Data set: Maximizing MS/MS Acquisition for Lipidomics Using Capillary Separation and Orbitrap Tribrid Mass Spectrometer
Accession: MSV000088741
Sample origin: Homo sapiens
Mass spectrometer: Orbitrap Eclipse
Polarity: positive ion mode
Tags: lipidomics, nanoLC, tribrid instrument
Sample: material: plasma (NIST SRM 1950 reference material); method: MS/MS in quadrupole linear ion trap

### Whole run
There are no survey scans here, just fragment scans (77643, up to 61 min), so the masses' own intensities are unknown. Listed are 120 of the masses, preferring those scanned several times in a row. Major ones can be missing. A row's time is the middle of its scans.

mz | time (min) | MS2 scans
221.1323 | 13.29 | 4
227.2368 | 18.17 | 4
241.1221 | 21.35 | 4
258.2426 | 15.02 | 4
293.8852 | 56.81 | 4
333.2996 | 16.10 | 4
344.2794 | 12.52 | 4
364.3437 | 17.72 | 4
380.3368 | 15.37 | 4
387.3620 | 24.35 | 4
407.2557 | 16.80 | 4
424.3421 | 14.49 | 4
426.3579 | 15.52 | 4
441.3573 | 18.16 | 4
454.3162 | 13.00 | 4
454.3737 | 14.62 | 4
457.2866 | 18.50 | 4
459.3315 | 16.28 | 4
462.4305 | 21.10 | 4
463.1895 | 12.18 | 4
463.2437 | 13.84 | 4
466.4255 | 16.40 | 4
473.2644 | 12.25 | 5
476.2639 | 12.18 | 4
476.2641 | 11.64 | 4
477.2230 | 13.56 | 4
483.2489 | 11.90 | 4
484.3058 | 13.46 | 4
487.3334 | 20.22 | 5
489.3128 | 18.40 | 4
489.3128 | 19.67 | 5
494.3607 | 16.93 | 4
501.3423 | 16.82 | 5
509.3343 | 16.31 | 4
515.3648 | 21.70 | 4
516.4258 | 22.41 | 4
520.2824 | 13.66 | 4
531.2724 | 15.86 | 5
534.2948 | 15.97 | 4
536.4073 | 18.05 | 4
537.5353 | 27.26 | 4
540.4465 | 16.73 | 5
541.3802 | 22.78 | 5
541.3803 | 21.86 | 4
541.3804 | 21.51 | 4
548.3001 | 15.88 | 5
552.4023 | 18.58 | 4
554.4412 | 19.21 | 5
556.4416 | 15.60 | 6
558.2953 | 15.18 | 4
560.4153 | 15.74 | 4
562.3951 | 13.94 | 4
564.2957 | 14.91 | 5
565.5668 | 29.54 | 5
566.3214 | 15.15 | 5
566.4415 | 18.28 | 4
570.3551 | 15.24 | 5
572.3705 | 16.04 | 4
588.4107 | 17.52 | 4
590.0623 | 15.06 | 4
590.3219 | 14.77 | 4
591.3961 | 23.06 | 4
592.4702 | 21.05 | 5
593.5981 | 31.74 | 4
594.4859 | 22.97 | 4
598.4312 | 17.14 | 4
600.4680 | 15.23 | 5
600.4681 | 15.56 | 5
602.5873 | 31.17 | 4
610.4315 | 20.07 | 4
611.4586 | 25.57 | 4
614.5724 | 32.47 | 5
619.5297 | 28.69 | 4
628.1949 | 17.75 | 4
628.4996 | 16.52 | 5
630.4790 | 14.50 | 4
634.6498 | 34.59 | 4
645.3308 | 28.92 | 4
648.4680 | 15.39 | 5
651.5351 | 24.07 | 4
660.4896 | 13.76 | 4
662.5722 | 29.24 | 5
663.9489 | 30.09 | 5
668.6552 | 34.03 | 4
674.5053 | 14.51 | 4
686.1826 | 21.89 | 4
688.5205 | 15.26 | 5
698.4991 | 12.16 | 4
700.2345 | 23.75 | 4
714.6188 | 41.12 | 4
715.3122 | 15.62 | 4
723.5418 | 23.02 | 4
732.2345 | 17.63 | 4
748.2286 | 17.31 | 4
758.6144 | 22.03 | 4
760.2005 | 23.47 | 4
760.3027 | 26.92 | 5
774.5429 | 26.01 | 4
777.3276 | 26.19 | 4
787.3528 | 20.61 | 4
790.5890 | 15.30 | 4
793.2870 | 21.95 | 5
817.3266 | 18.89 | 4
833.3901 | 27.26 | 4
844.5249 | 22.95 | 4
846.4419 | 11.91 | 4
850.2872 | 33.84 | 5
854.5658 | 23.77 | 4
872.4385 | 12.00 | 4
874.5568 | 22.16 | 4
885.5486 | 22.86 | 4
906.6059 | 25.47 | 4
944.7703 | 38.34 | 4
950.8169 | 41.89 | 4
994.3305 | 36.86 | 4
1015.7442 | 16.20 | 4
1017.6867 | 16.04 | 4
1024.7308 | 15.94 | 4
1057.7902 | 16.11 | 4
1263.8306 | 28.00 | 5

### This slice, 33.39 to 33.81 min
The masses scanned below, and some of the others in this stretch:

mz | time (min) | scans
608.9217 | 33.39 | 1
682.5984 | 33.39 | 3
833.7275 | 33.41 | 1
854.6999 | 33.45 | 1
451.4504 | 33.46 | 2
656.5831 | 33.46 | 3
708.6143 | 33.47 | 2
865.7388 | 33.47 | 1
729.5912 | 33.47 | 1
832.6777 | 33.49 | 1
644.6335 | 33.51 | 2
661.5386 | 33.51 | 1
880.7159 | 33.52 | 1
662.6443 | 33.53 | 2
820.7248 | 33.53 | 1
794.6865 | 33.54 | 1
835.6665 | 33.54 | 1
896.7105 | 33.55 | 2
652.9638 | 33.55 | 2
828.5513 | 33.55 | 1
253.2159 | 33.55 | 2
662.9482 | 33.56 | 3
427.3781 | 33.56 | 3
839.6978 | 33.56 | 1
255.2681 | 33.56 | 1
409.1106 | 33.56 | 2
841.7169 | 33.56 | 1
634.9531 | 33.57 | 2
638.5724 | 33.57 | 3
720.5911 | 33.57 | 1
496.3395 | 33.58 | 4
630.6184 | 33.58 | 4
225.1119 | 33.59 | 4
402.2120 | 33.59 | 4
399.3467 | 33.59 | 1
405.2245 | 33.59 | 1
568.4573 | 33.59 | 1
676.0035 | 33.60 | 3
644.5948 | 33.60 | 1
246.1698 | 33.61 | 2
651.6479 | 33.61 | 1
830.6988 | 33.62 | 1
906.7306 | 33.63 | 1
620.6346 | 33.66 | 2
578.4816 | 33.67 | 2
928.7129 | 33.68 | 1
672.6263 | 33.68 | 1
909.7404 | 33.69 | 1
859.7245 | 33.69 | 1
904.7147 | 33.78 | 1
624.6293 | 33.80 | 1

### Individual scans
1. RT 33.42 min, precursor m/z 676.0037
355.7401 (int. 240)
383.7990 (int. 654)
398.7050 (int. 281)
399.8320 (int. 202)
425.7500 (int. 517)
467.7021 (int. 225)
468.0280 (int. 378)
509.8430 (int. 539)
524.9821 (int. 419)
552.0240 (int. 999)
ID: Reads as inorganic or metal-containing ion. (p = 0.65)

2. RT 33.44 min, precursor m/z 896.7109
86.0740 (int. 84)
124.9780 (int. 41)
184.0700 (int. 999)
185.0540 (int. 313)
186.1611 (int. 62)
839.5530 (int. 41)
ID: Ion formula probably C52H99NO8P+.

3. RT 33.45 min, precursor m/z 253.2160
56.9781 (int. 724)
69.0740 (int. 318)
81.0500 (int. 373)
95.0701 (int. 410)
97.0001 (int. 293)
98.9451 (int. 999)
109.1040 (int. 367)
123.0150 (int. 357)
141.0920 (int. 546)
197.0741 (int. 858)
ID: Ion formula probably C16H29O2+. Some main peaks are unassigned, so the spectrum may be mixed.

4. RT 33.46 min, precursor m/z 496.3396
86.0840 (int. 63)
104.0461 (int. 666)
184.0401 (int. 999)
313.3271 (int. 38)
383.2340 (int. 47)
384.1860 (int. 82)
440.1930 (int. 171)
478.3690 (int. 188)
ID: The ion is C24H51NO7P+. A better scan would help confirm this.

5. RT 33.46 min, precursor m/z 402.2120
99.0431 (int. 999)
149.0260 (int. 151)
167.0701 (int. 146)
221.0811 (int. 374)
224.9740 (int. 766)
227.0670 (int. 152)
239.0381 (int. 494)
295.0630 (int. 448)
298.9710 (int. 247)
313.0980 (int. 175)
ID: Reads as siloxane background ion. A better scan would help confirm this. (p = 0.93)

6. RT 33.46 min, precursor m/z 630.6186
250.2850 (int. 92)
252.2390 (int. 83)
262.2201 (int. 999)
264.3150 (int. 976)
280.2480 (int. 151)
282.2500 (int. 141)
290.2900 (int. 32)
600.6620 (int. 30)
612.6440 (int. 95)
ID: The ion is C42H80NO2+. A better scan would help confirm this. Some main peaks are unassigned, so the spectrum may be mixed.

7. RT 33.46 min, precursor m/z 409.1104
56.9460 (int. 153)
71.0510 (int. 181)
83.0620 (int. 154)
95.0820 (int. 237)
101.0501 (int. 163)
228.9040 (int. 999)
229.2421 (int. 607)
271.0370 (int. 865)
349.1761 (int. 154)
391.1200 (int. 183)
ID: Ion formula probably C17H22NaO10+. Some main peaks are unassigned, so the spectrum may be mixed.

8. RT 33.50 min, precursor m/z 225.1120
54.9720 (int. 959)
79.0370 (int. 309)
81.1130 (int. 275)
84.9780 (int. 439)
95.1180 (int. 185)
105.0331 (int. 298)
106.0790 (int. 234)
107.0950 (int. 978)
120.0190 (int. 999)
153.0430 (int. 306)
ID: The ion is C12H17O4+. A better scan would help confirm this. Some main peaks are unassigned, so the spectrum may be mixed.

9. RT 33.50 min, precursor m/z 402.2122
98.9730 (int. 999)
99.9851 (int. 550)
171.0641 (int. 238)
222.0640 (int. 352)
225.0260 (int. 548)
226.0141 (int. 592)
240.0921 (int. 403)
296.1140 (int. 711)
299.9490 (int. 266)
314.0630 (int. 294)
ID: Reads as siloxane background ion. A better scan would help confirm this. (p = 0.93)

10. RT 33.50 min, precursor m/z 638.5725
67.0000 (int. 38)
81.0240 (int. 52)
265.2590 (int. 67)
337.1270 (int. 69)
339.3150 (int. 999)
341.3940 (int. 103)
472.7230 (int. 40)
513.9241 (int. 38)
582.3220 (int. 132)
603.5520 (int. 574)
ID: Ion formula probably C39H76NO5+. Another ion of the same compound would help confirm this.

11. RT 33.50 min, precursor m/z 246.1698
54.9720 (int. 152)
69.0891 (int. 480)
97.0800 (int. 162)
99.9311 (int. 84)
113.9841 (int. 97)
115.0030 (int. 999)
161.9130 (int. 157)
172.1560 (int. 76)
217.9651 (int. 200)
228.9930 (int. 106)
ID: Ion formula probably C12H24NO4+.

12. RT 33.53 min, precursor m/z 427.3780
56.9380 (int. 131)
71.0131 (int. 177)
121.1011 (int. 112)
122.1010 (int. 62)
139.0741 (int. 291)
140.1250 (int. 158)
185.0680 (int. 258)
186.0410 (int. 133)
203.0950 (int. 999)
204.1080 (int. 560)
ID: Ion formula probably C26H51O4+. Some main peaks are unassigned, so the spectrum may be mixed.

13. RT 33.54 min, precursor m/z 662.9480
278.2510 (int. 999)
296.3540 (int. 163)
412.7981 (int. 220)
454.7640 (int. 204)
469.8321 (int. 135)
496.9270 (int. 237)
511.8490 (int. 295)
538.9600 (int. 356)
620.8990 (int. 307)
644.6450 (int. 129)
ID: Reads as inorganic or metal-containing ion. (p = 0.65)

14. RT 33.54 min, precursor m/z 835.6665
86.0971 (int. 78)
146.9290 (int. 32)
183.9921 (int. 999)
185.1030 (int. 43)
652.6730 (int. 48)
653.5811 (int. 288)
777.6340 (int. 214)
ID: A weak lead: SM 42:2;O2, C47H93N2O6P, [M+Na]+. (p = 0.51).
Assigned peaks:
- 86.0971 = C5H12N+

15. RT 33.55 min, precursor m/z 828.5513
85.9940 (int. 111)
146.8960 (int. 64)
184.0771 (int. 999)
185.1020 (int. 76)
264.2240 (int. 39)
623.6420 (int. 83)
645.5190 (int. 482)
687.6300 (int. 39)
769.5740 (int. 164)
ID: Ion formula probably C46H80NNaO8P+. Another ion of the same compound would help confirm this.

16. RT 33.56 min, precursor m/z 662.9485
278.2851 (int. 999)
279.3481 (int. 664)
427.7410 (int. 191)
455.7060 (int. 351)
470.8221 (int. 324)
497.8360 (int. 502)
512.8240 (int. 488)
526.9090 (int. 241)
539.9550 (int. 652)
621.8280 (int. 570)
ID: Reads as inorganic or metal-containing ion. (p = 0.65)

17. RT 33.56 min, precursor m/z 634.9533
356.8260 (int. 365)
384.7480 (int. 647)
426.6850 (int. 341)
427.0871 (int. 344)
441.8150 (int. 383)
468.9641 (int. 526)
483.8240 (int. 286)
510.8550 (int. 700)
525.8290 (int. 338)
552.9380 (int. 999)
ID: Reads as inorganic or metal-containing ion. (p = 0.65)

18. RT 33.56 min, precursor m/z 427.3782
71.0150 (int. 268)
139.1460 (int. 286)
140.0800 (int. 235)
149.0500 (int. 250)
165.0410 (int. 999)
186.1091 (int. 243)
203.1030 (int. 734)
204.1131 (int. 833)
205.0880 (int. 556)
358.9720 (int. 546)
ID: The ion is C26H51O4+. A better scan would help confirm this. Some main peaks are unassigned, so the spectrum may be mixed.

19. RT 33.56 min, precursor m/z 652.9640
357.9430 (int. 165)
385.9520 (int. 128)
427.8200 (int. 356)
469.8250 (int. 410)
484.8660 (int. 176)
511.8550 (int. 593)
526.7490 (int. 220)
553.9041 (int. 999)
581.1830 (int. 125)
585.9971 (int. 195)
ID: Reads as inorganic or metal-containing ion. (p = 0.65)

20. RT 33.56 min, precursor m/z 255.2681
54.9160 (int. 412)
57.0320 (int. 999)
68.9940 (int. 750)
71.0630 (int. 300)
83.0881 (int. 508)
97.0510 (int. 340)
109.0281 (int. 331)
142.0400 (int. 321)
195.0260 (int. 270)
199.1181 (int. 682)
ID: No confident formula. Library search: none.

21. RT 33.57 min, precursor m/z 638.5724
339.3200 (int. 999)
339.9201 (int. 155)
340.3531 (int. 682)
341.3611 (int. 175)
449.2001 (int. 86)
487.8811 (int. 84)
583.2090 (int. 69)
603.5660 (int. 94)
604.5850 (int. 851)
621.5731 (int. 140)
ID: Ion formula probably C39H76NO5+. A better scan would help confirm this. Some main peaks are unassigned, so the spectrum may be mixed.

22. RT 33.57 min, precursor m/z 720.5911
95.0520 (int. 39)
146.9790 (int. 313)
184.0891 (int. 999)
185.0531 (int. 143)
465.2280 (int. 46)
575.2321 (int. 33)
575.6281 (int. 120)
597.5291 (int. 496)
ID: Ion formula probably C40H83NO7P+.

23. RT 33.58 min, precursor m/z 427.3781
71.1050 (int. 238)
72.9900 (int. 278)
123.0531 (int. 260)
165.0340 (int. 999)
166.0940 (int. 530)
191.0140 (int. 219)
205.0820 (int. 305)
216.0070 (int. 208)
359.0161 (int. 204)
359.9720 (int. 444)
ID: The ion is C26H51O4+. A better scan would help confirm this. Some main peaks are unassigned, so the spectrum may be mixed.

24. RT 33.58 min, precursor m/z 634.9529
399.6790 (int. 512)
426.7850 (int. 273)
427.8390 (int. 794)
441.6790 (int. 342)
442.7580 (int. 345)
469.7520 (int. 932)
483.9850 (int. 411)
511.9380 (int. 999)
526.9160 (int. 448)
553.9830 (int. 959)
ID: Reads as inorganic or metal-containing ion. (p = 0.65)

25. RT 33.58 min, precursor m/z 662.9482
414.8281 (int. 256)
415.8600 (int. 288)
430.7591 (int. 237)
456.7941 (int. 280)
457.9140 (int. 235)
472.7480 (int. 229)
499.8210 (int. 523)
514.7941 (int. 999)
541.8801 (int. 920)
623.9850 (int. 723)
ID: Reads as inorganic or metal-containing ion. (p = 0.65)

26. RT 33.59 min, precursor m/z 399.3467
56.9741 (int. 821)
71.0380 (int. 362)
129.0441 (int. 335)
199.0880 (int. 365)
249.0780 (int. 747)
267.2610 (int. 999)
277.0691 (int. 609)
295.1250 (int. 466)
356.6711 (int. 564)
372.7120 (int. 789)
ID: No confident formula. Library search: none.

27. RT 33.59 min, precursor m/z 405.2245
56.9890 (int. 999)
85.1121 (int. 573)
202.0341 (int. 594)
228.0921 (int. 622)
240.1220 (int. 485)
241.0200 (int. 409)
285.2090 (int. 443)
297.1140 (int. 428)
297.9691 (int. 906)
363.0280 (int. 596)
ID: Ion formula probably C21H34NaO6+. Another ion of the same compound would help confirm this. Some main peaks are unassigned, so the spectrum may be mixed.

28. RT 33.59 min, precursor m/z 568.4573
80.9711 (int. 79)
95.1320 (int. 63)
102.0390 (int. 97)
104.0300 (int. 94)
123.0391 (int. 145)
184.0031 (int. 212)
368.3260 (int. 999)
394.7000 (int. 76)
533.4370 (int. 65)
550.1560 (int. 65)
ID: Ion formula probably C33H62NO6+. (p = 0.57)

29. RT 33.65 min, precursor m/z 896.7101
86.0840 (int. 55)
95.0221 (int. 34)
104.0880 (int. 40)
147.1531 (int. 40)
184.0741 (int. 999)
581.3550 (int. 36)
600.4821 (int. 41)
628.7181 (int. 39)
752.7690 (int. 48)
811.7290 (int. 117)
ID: PC 44:3, C52H98NO8P, [M+H]+; phosphatidylcholine by its class-specific fragments.

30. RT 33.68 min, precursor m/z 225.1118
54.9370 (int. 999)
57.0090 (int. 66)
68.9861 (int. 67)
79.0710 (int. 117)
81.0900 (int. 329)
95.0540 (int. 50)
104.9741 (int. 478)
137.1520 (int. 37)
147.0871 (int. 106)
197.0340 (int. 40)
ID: Ion formula probably C12H17O4+. A better scan would help confirm this.

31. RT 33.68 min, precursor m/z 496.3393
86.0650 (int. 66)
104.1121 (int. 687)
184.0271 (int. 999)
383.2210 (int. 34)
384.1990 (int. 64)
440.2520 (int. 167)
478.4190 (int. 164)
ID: Ion formula probably C24H51NO7P+.

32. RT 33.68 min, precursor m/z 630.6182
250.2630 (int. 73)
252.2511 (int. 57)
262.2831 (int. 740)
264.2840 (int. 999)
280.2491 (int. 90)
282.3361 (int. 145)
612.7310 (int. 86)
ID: The ion is C42H80NO2+. A better scan would help confirm this. Some main peaks are unassigned, so the spectrum may be mixed.

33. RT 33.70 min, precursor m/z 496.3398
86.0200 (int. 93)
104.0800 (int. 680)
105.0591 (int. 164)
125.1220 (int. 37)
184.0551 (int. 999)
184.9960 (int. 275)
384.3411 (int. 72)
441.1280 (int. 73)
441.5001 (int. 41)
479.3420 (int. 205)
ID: Ion formula probably C24H51NO7P+. A better scan would help confirm this. Some main peaks are unassigned, so the spectrum may be mixed.

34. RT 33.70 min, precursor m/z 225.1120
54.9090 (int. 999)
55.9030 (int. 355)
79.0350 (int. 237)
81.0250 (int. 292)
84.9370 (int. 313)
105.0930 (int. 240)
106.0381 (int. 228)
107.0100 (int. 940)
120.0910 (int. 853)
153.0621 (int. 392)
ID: The ion is C12H17O4+. A better scan would help confirm this. Some main peaks are unassigned, so the spectrum may be mixed.

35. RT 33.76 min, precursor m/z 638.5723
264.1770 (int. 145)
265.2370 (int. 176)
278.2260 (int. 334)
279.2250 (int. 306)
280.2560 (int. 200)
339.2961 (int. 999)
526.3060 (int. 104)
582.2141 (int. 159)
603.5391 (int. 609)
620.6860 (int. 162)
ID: Ion formula probably C39H76NO5+. Some main peaks are unassigned, so the spectrum may be mixed.

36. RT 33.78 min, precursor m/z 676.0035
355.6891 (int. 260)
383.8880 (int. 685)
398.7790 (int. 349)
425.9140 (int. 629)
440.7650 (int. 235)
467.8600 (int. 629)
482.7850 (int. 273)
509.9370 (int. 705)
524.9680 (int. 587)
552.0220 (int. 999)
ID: Reads as inorganic or metal-containing ion. (p = 0.65)

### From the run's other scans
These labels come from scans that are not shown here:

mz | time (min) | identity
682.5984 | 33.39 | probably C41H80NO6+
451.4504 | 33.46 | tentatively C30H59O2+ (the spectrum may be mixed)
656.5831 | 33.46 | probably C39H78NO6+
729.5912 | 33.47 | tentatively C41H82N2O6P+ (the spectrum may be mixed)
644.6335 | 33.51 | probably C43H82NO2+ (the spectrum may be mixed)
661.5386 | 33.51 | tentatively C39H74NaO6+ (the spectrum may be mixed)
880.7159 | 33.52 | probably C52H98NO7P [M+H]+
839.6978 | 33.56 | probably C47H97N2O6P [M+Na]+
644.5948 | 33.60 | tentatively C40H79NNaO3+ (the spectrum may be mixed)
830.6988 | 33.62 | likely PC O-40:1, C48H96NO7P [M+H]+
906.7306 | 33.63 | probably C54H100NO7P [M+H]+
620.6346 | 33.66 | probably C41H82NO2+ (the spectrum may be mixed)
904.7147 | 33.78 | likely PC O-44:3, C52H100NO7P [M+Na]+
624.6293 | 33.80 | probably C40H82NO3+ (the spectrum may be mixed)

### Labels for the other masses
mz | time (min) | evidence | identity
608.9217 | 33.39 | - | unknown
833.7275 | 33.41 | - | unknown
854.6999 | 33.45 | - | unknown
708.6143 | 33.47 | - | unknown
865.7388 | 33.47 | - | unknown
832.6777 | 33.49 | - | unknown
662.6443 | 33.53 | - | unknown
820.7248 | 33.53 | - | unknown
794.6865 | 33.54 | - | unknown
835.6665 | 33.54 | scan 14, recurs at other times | tentatively SM 42:2;O2, C47H93N2O6P [M+Na]+ (perhaps background, or a peak's tail)
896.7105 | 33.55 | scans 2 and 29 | PC 44:3, C52H98NO8P [M+H]+
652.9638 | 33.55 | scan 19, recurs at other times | probably an inorganic or metal-containing ion (perhaps background, or a peak's tail)
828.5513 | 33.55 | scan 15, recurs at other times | tentatively C46H80NNaO8P+ (perhaps background, or a peak's tail)
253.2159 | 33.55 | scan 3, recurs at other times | tentatively C16H29O2+ (the spectrum may be mixed) (perhaps background, or a peak's tail)
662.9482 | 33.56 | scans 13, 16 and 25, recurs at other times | probably an inorganic or metal-containing ion (perhaps background, or a peak's tail)
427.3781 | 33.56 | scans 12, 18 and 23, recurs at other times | tentatively C26H51O4+ (the spectrum may be mixed) (perhaps background, or a peak's tail)
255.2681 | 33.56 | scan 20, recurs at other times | unknown (perhaps background, or a peak's tail)
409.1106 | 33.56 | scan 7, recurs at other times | tentatively C17H22NaO10+ (the spectrum may be mixed) (perhaps background, or a peak's tail)
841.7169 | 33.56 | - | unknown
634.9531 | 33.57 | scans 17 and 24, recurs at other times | probably an inorganic or metal-containing ion (perhaps background, or a peak's tail)
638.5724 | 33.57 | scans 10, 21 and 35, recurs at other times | tentatively C39H76NO5+ (perhaps background, or a peak's tail)
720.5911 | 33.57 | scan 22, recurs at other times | tentatively C40H83NO7P+ (perhaps background, or a peak's tail)
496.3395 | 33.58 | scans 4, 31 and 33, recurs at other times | probably C24H51NO7P+ (perhaps background, or a peak's tail)
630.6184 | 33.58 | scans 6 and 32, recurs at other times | probably C42H80NO2+ (the spectrum may be mixed) (perhaps background, or a peak's tail)
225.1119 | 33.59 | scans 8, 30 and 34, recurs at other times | probably C12H17O4+ (the spectrum may be mixed) (perhaps background, or a peak's tail)
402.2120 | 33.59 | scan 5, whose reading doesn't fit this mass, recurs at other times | unknown (perhaps background, or a peak's tail)
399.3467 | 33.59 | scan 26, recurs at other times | unknown (perhaps background, or a peak's tail)
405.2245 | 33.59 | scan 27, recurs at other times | tentatively C21H34NaO6+ (the spectrum may be mixed) (perhaps background, or a peak's tail)
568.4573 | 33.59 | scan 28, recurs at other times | tentatively C33H62NO6+ (perhaps background, or a peak's tail)
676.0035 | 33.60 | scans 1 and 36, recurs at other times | probably an inorganic or metal-containing ion (perhaps background, or a peak's tail)
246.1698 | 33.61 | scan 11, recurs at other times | tentatively C12H24NO4+ (perhaps background, or a peak's tail)
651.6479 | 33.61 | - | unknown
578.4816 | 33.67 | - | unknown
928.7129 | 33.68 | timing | probably [M+Na]+ of the molecule that gives 906.7306 (C54H100NO7P)
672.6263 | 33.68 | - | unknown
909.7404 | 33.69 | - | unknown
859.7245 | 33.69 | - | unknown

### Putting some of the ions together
- At 33.63 min, 2 masses probably come from one molecule, C54H100NO7P: 906.7306 [M+H]+ and 928.7129 [M+Na]+.